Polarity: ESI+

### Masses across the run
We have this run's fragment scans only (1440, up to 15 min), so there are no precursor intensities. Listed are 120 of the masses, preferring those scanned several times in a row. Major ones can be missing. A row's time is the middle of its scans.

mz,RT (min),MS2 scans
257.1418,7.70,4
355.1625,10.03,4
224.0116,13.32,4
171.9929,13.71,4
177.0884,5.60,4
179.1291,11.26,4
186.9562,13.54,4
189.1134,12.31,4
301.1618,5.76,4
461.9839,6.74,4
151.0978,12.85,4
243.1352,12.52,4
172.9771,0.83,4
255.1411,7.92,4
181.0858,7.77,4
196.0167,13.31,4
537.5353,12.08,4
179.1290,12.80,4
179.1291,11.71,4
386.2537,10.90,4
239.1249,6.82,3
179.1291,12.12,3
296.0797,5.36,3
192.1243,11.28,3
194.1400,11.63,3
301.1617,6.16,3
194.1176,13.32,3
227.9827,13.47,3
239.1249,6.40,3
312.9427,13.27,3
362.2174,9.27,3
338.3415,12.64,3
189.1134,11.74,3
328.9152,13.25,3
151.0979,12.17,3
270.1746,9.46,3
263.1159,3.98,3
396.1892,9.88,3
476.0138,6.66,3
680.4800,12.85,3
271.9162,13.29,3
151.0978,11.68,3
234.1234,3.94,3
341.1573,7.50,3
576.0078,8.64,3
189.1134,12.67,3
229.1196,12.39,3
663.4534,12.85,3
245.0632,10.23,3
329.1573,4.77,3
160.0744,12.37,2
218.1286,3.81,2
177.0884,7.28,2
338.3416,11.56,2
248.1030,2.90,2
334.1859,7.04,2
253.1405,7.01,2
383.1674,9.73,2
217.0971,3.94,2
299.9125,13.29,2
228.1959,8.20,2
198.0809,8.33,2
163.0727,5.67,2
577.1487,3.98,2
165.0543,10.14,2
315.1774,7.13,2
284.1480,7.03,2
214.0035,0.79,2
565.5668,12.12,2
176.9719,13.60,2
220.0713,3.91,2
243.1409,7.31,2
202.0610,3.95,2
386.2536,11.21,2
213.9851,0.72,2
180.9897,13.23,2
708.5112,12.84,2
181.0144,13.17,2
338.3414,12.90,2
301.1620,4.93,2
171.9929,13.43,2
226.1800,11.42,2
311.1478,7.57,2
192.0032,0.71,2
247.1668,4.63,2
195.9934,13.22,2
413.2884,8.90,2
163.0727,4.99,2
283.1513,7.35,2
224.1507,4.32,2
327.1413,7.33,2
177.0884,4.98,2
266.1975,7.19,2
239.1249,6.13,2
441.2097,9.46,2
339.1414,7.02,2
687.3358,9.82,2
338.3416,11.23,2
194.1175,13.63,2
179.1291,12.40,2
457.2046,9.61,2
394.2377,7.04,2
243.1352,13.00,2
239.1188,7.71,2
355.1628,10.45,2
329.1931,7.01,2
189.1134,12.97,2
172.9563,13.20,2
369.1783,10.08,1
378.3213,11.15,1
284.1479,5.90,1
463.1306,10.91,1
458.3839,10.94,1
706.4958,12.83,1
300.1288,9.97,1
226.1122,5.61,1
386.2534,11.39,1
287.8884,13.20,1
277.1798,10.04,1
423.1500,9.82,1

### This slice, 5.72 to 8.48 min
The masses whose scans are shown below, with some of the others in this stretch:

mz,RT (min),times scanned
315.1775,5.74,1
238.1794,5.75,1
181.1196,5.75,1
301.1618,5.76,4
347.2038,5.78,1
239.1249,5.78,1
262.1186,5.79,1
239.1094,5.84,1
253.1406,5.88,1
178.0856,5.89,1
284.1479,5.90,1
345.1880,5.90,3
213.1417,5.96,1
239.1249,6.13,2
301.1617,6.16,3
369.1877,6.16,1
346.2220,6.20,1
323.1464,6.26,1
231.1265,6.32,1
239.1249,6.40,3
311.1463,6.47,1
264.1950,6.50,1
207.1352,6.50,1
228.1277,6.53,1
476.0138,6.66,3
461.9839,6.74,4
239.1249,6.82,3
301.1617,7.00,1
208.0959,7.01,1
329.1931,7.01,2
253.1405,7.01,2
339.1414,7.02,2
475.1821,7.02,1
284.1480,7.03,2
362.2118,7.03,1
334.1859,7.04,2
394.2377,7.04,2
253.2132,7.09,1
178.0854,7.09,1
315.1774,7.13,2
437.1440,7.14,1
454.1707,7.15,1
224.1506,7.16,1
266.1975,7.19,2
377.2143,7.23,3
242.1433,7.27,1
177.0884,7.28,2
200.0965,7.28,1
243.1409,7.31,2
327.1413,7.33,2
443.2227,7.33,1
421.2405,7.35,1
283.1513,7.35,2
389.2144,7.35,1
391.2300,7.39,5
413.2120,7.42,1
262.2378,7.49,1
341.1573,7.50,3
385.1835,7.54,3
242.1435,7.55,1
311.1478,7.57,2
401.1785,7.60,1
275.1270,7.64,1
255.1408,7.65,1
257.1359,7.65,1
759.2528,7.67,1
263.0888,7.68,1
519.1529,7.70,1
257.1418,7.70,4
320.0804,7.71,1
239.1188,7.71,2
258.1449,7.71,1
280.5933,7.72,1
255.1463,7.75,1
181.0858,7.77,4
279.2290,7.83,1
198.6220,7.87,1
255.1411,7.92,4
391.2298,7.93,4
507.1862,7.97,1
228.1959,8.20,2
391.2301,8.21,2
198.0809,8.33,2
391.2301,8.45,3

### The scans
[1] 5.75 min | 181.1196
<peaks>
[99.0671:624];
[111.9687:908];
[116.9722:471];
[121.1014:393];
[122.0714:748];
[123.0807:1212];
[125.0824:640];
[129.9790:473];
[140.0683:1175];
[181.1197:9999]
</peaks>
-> Small ions: 125.0824 C5H9N4+, 123.0807 C8H11O+, 122.0714 C6H8N3+, 99.0671 C3H7N4+.

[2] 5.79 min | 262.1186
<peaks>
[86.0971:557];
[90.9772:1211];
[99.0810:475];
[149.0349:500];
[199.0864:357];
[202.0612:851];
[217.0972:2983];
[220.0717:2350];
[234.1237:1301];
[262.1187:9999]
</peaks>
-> [M+H]+ of C13H15N3O3, probably Imazapyr, CC(C)C1(C)NC(c2ncccc2C(=O)O)=NC1=O.
Fragment ions: 86.0971: C5H12N+; 99.0810: C6H11O+; 149.0349: C7H5N2O2+; 199.0864: C12H11N2O+ (loss of CH5NO2); 202.0612: C10H8N3O2+ (loss of C3H8O); 217.0972: C12H13N2O2+ (loss of CH3NO); 220.0717: C10H10N3O3+ (loss of C3H6); 234.1237: C12H16N3O2+ (loss of CO); 262.1187: C13H16N3O3+ (precursor)
Candidates for C13H15N3O3 [M+H]+, with the chance of each: 0.83 Imazapyr, CC(C)C1(C)NC(c2ncccc2C(=O)O)=NC1=O; 0.17 not listed

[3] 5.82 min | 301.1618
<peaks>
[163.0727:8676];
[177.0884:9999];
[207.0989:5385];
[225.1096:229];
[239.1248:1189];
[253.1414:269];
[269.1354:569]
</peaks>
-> C11H21N6O4+; most likely C11H20N6O4 as [M+H]+. No structure assigned. This scan alone may not settle the call.
Fragment ions: 177.0884: C6H13N2O4+; 207.0989: C8H11N6O+
Candidates, with the chance of each: 0.15 COCNc1nc(N(CO)COC)nc(N(CO)COC)n1 as [M+H-H2O]+; 0.06 COCNc1nc(NC(C)=O)nc(N(COC)COC)n1 as [M+H]+; 0.05 COCN(CO)c1nc(NCO)nc(N(COC)COC)n1 as [M+H-H2O]+; 0.03 COCNc1nc(N(C)COC)nc(N(C=O)COC)n1 as [M+H]+; 0.71 not listed

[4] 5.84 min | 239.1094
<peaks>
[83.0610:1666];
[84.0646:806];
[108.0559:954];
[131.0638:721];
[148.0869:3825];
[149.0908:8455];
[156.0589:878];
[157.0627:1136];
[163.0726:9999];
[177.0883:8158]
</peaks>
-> Small ions: 108.0559 C5H6N3+.

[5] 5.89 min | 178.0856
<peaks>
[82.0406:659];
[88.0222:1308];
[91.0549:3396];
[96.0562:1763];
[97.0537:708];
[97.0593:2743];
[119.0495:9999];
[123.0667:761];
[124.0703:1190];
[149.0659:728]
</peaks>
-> Small ions: 123.0667 C5H7N4+, 91.0549 C7H7+. Often a marker: 91.0549 (benzyl or tropylium); isomers are possible.

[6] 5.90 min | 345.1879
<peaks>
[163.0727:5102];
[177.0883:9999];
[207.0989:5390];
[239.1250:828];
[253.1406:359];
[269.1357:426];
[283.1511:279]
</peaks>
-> The ion is C13H25N6O5+. This ion alone may not settle the call.
Fragment ions: 207.0989: C7H15N2O5+; 239.1250: C9H15N6O2+; 269.1357: C10H17N6O3+ (loss of C3H8O2)

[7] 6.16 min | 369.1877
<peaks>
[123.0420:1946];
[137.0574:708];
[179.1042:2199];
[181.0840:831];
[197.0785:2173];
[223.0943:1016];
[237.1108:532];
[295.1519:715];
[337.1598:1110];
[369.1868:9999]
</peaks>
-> No confident match or formula.

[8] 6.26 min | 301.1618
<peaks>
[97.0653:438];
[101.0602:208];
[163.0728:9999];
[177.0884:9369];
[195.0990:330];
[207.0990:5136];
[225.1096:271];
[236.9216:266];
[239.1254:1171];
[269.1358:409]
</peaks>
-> C11H21N6O4+; most likely C11H20N6O4 as [M+H]+. No structure assigned.
Fragment ions: 97.0653: C6H9O+; 177.0884: C6H13N2O4+; 207.0990: C8H11N6O+; 239.1254: C9H15N6O2+ (loss of C2H6O2); 269.1358: C10H17N6O3+ (loss of CH4O)
Candidates, with the chance of each: 0.18 COCNc1nc(N(CO)COC)nc(N(CO)COC)n1 as [M+H-H2O]+; 0.07 COCNc1nc(NC(C)=O)nc(N(COC)COC)n1 as [M+H]+; 0.06 COCN(CO)c1nc(NCO)nc(N(COC)COC)n1 as [M+H-H2O]+; 0.04 COCNc1nc(N(C)COC)nc(N(C=O)COC)n1 as [M+H]+; 0.65 not listed

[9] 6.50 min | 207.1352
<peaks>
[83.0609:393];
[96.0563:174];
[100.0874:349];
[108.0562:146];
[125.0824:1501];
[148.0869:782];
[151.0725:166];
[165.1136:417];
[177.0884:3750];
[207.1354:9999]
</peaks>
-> C9H15N6+; most likely C9H14N6 as [M+H]+. No structure assigned.
Fragment ions: 83.0609: C4H7N2+; 96.0563: C4H6N3+; 100.0874: C4H10N3+; 125.0824: C5H9N4+ (loss of C4H6N2); 148.0869: C8H10N3+ (loss of CH5N3); 165.1136: C8H13N4+ (loss of CH2N2); 177.0884: C7H9N6+ (loss of C2H6); 207.1354: C9H15N6+ (precursor)
Candidates for C9H14N6 [M+H]+, with the chance of each: 0.48 2-N,4-N-dicyclopropyl-1,3,5-triazine-2,4,6-triamine, Nc1nc(NC2CC2)nc(NC2CC2)n1; 0.05 2-N,4-N-bis(prop-1-enyl)-1,3,5-triazine-2,4,6-triamine, CC=CNc1nc(N)nc(NC=CC)n1; 0.47 not listed

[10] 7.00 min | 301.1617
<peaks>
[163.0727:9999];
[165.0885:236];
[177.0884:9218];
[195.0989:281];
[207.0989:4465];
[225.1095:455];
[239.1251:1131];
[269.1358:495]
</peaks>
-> C11H21N6O4+; most likely C11H20N6O4 as [M+H]+. No structure assigned.
Fragment ions: 177.0884: C6H13N2O4+; 207.0989: C8H11N6O+; 225.1095: C8H13N6O2+ (loss of C3H8O2); 239.1251: C9H15N6O2+ (loss of C2H6O2); 269.1358: C10H17N6O3+ (loss of CH4O)
Candidates, with the chance of each: 0.18 COCNc1nc(N(CO)COC)nc(N(CO)COC)n1 as [M+H-H2O]+; 0.07 COCNc1nc(NC(C)=O)nc(N(COC)COC)n1 as [M+H]+; 0.06 COCN(CO)c1nc(NCO)nc(N(COC)COC)n1 as [M+H-H2O]+; 0.04 COCNc1nc(N(C)COC)nc(N(C=O)COC)n1 as [M+H]+; 0.65 not listed

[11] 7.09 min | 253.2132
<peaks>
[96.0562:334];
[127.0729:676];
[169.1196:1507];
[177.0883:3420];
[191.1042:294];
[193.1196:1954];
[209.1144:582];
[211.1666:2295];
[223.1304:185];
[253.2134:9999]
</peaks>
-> Losses from the precursor: C3H6 to 211.1666. Small ions: 96.0562 C4H6N3+.

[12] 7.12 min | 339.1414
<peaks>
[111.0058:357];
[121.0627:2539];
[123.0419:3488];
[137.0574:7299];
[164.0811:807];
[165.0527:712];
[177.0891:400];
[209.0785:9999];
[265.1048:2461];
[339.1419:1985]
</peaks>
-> C15H24NaO7+; most likely C15H24O7 as [M+Na]+. No structure assigned.
Fragment ions: 121.0627: C6H10NaO+; 123.0419: C5H8NaO2+; 137.0574: C6H10NaO2+; 165.0527: C7H10NaO3+; 177.0891: C9H14NaO2+; 209.0785: C9H14NaO4+; 265.1048: C12H18NaO5+ (loss of C3H6O2); 339.1419: C15H24NaO7+ (precursor)

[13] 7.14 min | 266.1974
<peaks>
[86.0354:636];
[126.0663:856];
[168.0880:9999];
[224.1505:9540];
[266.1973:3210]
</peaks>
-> C13H24N5O+; most likely C13H23N5O as [M+H]+. No structure assigned.
Fragment ions: 126.0663: C5H8N3O+; 168.0880: C6H10N5O+ (loss of C7H14); 224.1505: C10H18N5O+ (loss of C3H6); 266.1973: C13H24N5O+ (precursor)

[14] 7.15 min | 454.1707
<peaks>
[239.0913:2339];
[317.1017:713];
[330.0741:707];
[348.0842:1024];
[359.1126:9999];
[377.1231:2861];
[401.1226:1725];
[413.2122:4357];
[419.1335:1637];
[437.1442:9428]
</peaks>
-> C21H28NO10+; most likely C21H24O10 as [M+NH4]+. No structure assigned.

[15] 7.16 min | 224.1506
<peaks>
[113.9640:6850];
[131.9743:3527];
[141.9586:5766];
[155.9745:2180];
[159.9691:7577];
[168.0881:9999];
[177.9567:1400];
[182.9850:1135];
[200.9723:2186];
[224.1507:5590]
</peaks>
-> C10H18N5O+; most likely C10H17N5O as [M+H]+. No structure assigned. Some main peaks are unassigned, so the spectrum may be mixed.

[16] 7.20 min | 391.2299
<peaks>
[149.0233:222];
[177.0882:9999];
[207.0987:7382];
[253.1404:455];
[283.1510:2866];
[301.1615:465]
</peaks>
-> Level 2: Hexa(methoxymethyl)melamine | C15H30N6O6 | [M+H]+ | N(COC)(COC)c1nc(N(COC)COC)nc(N(COC)COC)n1.
Fragment ions: 253.1404: C9H21N2O6+

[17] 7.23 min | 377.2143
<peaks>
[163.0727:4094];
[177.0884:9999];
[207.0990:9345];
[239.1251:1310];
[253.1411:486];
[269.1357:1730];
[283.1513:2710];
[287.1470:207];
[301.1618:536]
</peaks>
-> [M+H]+ of C14H28N6O6; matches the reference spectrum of C(OC)N(COC)c1nc(N(CO)COC)nc(N(COC)COC)n1.
Fragment ions: 239.1251: C8H19N2O6+; 253.1411: C9H21N2O6+; 283.1513: C11H19N6O3+; 287.1470: C10H19N6O4+ (loss of C4H10O2)

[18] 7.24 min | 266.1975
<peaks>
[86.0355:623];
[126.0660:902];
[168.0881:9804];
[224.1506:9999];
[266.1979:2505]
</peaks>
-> C13H24N5O+; most likely C13H23N5O as [M+H]+. No structure assigned.
Fragment ions: 126.0660: C5H8N3O+; 168.0881: C6H10N5O+ (loss of C7H14); 224.1506: C10H18N5O+ (loss of C3H6); 266.1979: C13H24N5O+ (precursor)

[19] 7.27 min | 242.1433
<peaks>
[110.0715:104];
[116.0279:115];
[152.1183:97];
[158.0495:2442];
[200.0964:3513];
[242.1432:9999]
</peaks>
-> The ion is C10H20N5S+.
Fragment ions: 200.0964: C7H14N5S+ (loss of C3H6); 242.1432: C10H20N5S+ (precursor)

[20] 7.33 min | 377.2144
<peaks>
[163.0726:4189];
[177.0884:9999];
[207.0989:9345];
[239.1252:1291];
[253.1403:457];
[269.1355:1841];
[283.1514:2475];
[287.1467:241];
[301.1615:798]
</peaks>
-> [M+H]+ of C14H28N6O6; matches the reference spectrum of COCN(CO)c1nc(N(COC)COC)nc(N(COC)COC)n1. Stereochemistry is not determined.
Fragment ions: 239.1252: C8H19N2O6+; 253.1403: C9H21N2O6+; 283.1514: C11H19N6O3+; 287.1467: C10H19N6O4+ (loss of C4H10O2)

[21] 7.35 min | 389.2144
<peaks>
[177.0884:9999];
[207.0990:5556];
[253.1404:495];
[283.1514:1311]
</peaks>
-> C15H29N6O6+; most likely C15H28N6O6 as [M+H]+. No structure assigned.
Fragment ions: 253.1404: C9H21N2O6+; 283.1514: C11H19N6O3+
Candidates for C15H28N6O6 [M+H]+, with the chance of each: 0.10 COCN(COC)c1nc(N(COC)COC)nc(N2COC(C)OC2)n1; 0.03 COCN(COC)c1nc(N(COC)COC)nc(N(COC)C(C)=O)n1 (in silico); 0.87 not listed

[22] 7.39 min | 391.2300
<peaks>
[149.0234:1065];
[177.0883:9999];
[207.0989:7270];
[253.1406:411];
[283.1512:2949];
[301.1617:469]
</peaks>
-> Hexa(methoxymethyl)melamine, COCN(COC)c1nc(N(COC)COC)nc(N(COC)COC)n1; C15H30N6O6, [M+H]+. No standard was run.
Fragment ions: 149.0234: C8H5O3+; 253.1406: C9H21N2O6+
Candidates for C15H30N6O6 [M+H]+, with the chance of each: 0.93 Hexa(methoxymethyl)melamine, COCN(COC)c1nc(N(COC)COC)nc(N(COC)COC)n1; 0.07 not listed

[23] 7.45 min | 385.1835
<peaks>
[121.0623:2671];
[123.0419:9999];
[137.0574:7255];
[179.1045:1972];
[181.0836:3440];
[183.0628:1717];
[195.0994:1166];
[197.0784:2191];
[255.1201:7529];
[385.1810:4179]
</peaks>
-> Ion formula probably C17H30NaO8+.
Fragment ions: 121.0623: C6H10NaO+; 123.0419: C5H8NaO2+; 137.0574: C6H10NaO2+; 179.1045: C9H16NaO2+; 181.0836: C8H14NaO3+; 183.0628: C7H12NaO4+; 195.0994: C9H16NaO3+; 197.0784: C8H14NaO4+; 385.1810: C17H30NaO8+ (precursor)

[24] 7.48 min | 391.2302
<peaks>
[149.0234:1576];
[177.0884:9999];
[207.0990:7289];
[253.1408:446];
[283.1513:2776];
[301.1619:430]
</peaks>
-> Hexa(methoxymethyl)melamine, C15H30N6O6, [M+H]+, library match (level 2). SMILES COCN(COC)c1nc(N(COC)COC)nc(N(COC)COC)n1.
Fragment ions: 253.1408: C9H21N2O6+

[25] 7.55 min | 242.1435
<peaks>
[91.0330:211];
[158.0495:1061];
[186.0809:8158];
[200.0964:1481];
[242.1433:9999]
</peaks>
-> Tentatively Terbutryn, CCNc1nc(NC(C)(C)C)nc(SC)n1 (C10H19N5S, [M+H]+).
Fragment ions: 186.0809: C6H12N5S+ (loss of C4H8); 200.0964: C7H14N5S+ (loss of C3H6); 242.1433: C10H20N5S+ (precursor)
Candidates for C10H19N5S [M+H]+, with the chance of each: 0.67 Terbutryn, CCNc1nc(NC(C)(C)C)nc(SC)n1; 0.19 Prometryn, CSc1nc(NC(C)C)nc(NC(C)C)n1; 0.14 not listed

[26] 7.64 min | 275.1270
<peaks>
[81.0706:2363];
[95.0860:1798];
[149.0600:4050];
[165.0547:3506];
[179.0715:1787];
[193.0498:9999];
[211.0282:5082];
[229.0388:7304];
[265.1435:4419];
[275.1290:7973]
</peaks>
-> Ion formula probably C16H19O4+. Possibly formed in the source.
Fragment ions: 81.0706: C6H9+; 95.0860: C7H11+; 149.0600: C9H9O2+; 165.0547: C9H9O3+; 179.0715: C10H11O3+ (loss of C6H8O); 193.0498: C10H9O4+ (loss of C6H10); 275.1290: C16H19O4+ (precursor)

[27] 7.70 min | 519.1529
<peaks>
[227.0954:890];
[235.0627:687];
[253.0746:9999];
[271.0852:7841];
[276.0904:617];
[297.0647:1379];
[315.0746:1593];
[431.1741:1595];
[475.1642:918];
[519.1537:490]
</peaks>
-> The ion is best explained as C24H20FN8O5+.
Fragment ions: 227.0954: C9H12FN4O2+; 253.0746: C10H10FN4O3+; 276.0904: C12H11FN5O2+; 431.1741: C22H20FN8O+ (loss of C2O4); 475.1642: C23H20FN8O3+ (loss of CO2); 519.1537: C24H20FN8O5+ (precursor)

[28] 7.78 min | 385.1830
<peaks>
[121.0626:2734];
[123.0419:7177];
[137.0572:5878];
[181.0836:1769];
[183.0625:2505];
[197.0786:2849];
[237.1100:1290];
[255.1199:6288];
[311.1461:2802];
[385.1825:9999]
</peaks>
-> Ion formula probably C17H30NaO8+.
Fragment ions: 121.0626: C6H10NaO+; 123.0419: C5H8NaO2+; 137.0572: C6H10NaO2+; 181.0836: C8H14NaO3+; 183.0625: C7H12NaO4+; 197.0786: C8H14NaO4+; 237.1100: C11H18NaO4+; 385.1825: C17H30NaO8+ (precursor)

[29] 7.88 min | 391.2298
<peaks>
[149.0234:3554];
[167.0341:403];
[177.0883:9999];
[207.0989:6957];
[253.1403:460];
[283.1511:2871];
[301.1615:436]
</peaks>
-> [M+H]+ of Hexa(methoxymethyl)melamine (C15H30N6O6); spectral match. COCN(COC)c1nc(N(COC)COC)nc(N(COC)COC)n1.
Fragment ions: 253.1403: C9H21N2O6+

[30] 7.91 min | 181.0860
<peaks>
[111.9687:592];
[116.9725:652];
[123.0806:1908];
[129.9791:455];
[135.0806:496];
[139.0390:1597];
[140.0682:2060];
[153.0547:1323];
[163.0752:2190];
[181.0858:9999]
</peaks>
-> The ion is C10H13O3+.
Fragment ions: 123.0806: C8H11O+ (loss of C2H2O2); 135.0806: C9H11O+ (loss of CH2O2); 139.0390: C7H7O3+ (loss of C3H6); 153.0547: C8H9O3+ (loss of C2H4); 163.0752: C10H11O2+ (loss of H2O); 181.0858: C10H13O3+ (precursor)

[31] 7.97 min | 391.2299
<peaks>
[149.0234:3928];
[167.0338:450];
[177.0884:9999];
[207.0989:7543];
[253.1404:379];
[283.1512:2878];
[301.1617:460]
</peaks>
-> [M+H]+ of C15H30N6O6, probably Hexa(methoxymethyl)melamine, COCN(COC)c1nc(N(COC)COC)nc(N(COC)COC)n1.
Fragment ions: 149.0234: C8H5O3+; 167.0338: C8H7O4+
Candidates for C15H30N6O6 [M+H]+, with the chance of each: 0.79 Hexa(methoxymethyl)melamine, COCN(COC)c1nc(N(COC)COC)nc(N(COC)COC)n1; 0.21 not listed

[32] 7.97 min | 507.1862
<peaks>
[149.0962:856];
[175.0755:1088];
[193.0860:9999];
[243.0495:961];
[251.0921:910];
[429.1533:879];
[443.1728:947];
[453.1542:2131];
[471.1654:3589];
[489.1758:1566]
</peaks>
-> C25H31O11+; most likely C25H30O11 as [M+H]+. No structure assigned.
Fragment ions: 149.0962: C10H13O+; 175.0755: C11H11O2+; 193.0860: C11H13O3+; 251.0921: C13H15O5+; 443.1728: C24H27O8+ (loss of CH2O2 + H2O); 471.1654: C25H27O9+ (loss of 2 H2O); 489.1758: C25H29O10+ (loss of H2O)

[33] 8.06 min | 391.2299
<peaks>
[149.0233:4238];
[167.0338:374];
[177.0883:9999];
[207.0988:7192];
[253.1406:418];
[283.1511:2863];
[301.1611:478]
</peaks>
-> Neutral formula C15H30N6O6 ([M+H]+); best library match Hexa(methoxymethyl)melamine, SMILES COCN(COC)c1nc(N(COC)COC)nc(N(COC)COC)n1.
Fragment ions: 253.1406: C9H21N2O6+

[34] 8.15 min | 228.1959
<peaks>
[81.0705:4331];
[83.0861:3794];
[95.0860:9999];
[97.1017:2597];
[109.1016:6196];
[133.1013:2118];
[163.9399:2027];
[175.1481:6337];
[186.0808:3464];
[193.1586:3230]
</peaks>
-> The ion is C13H26NO2+.
Fragment ions: 81.0705: C6H9+; 83.0861: C6H11+; 95.0860: C7H11+; 97.1017: C7H13+; 109.1016: C8H13+; 133.1013: C10H13+; 175.1481: C13H19+ (loss of 2 H2O + NH3); 193.1586: C13H21O+ (loss of H2O + NH3)

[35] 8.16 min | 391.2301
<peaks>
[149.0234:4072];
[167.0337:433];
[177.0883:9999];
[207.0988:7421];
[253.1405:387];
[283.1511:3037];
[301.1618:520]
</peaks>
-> Putatively Hexa(methoxymethyl)melamine (C15H30N6O6, [M+H]+): COCN(COC)c1nc(N(COC)COC)nc(N(COC)COC)n1.
Fragment ions: 253.1405: C9H21N2O6+

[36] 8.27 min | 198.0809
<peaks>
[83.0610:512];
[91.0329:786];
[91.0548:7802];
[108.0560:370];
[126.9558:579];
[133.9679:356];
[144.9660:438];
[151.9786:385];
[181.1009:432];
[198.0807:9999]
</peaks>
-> Ion formula probably C7H12N5S+. The call may need more than this one scan.
Fragment ions: 83.0610: C4H7N2+; 91.0329: C2H7N2S+; 108.0560: C5H6N3+ (loss of C2H6N2S); 198.0807: C7H12N5S+ (precursor)
Candidates for C7H11N5S [M+H]+, with the chance of each: 0.09 2-N-cyclopropyl-6-methylsulfanyl-1,3,5-triazine-2,4-diamine, CSc1nc(N)nc(NC2CC2)n1; 0.07 6-methylsulfanyl-2-N-prop-2-enyl-1,3,5-triazine-2,4-diamine, C=CCNc1nc(N)nc(SC)n1; 0.84 not listed

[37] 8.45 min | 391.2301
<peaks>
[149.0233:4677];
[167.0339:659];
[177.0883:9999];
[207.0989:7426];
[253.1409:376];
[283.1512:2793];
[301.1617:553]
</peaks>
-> [M+H]+, C15H30N6O6, COCN(COC)c1nc(N(COC)COC)nc(N(COC)COC)n1, Hexa(methoxymethyl)melamine [level 2].
Fragment ions: 253.1409: C9H21N2O6+

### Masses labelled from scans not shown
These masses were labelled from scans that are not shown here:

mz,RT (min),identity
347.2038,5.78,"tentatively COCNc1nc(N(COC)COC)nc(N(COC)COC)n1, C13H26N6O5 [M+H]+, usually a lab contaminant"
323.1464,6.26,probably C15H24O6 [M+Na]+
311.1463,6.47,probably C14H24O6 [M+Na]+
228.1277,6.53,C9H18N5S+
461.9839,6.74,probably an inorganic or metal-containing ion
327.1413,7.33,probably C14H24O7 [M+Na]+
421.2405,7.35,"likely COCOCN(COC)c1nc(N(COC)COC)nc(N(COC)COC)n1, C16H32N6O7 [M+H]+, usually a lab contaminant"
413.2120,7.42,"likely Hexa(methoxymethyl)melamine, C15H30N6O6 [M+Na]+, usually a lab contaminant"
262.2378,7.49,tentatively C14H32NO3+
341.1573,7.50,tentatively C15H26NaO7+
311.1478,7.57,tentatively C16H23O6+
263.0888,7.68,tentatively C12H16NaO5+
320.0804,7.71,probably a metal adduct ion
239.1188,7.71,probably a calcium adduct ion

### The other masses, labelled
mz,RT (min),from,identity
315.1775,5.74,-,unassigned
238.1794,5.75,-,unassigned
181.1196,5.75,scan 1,unassigned
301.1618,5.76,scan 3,probably C11H20N6O4 [M+H]+
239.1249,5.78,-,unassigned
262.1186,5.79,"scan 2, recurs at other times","likely Imazapyr, C13H15N3O3 [M+H]+ (perhaps background, or a peak's tail)"
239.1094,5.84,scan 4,unassigned
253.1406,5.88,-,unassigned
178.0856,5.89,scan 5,unassigned
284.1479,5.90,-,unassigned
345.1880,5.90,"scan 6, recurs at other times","probably C13H25N6O5+ (perhaps background, or a peak's tail)"
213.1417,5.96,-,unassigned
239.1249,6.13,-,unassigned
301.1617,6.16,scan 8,probably C11H20N6O4 [M+H]+
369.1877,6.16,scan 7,unassigned
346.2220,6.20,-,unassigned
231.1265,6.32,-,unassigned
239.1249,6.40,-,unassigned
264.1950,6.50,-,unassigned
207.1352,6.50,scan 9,probably C9H14N6 [M+H]+
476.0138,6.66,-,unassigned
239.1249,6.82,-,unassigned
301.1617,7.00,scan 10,probably C11H20N6O4 [M+H]+
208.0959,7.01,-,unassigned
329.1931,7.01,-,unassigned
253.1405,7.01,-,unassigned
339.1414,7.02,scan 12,probably C15H24O7 [M+Na]+
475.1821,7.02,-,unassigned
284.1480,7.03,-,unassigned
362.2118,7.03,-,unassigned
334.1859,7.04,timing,probably [M+NH4]+ of the molecule that gives 339.1414 (C15H24O7)
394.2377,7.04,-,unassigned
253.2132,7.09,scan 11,unassigned
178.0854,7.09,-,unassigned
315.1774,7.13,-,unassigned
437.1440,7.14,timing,probably [M+H]+ of the molecule that gives 454.1707 (C21H24O10)
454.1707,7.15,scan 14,probably C21H24O10 [M+NH4]+
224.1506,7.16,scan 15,probably C10H17N5O [M+H]+ (the spectrum may be mixed)
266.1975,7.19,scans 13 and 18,probably C13H23N5O [M+H]+
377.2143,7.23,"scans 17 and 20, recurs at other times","putatively COCN(CO)c1nc(N(COC)COC)nc(N(COC)COC)n1, C14H28N6O6 [M+H]+, usually a lab contaminant (perhaps background, or a peak's tail)"
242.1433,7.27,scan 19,C10H20N5S+
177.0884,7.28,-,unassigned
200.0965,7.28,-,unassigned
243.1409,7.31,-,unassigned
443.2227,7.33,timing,"probably [M+Na]+ of the molecule that gives 421.2405 (likely COCOCN(COC)c1nc(N(COC)COC)nc(N(COC)COC)n1), usually a lab contaminant"
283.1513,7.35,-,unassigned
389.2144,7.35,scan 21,probably C15H28N6O6 [M+H]+
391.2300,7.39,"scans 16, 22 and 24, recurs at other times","putatively Hexa(methoxymethyl)melamine, C15H30N6O6 [M+H]+, usually a lab contaminant (perhaps background, or a peak's tail)"
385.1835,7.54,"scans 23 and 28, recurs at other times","tentatively C17H30NaO8+ (perhaps background, or a peak's tail)"
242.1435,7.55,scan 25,"tentatively Terbutryn, C10H19N5S [M+H]+"
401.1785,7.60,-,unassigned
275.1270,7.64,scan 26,tentatively C16H19O4+
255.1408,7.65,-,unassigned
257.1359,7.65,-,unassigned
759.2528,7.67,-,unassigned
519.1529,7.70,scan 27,C24H20FN8O5+
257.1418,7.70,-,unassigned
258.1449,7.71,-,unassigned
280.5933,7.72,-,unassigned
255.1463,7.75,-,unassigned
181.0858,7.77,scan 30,C10H13O3+
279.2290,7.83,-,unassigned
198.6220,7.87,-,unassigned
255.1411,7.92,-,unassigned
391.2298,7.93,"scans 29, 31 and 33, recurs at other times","putatively Hexa(methoxymethyl)melamine, C15H30N6O6 [M+H]+, usually a lab contaminant (perhaps background, or a peak's tail)"
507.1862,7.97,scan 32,probably C25H30O11 [M+H]+
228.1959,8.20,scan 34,C13H26NO2+
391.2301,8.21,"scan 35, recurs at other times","putatively Hexa(methoxymethyl)melamine, C15H30N6O6 [M+H]+, usually a lab contaminant (perhaps background, or a peak's tail)"
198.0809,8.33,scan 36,tentatively C7H12N5S+
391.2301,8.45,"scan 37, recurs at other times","putatively Hexa(methoxymethyl)melamine, C15H30N6O6 [M+H]+, usually a lab contaminant (perhaps background, or a peak's tail)"

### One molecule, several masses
- At 7.02 min, 2 masses probably come from one molecule, C15H24O7: 339.1414 [M+Na]+ and 334.1859 [M+NH4]+.
- At 7.15 min, 2 masses probably come from one molecule, C21H24O10: 454.1707 [M+NH4]+ and 437.1440 [M+H]+.
- At 7.35 min, 2 masses probably come from one molecule, likely COCOCN(COC)c1nc(N(COC)COC)nc(N(COC)COC)n1 (C16H32N6O7), usually a lab contaminant: 421.2405 [M+H]+ and 443.2227 [M+Na]+.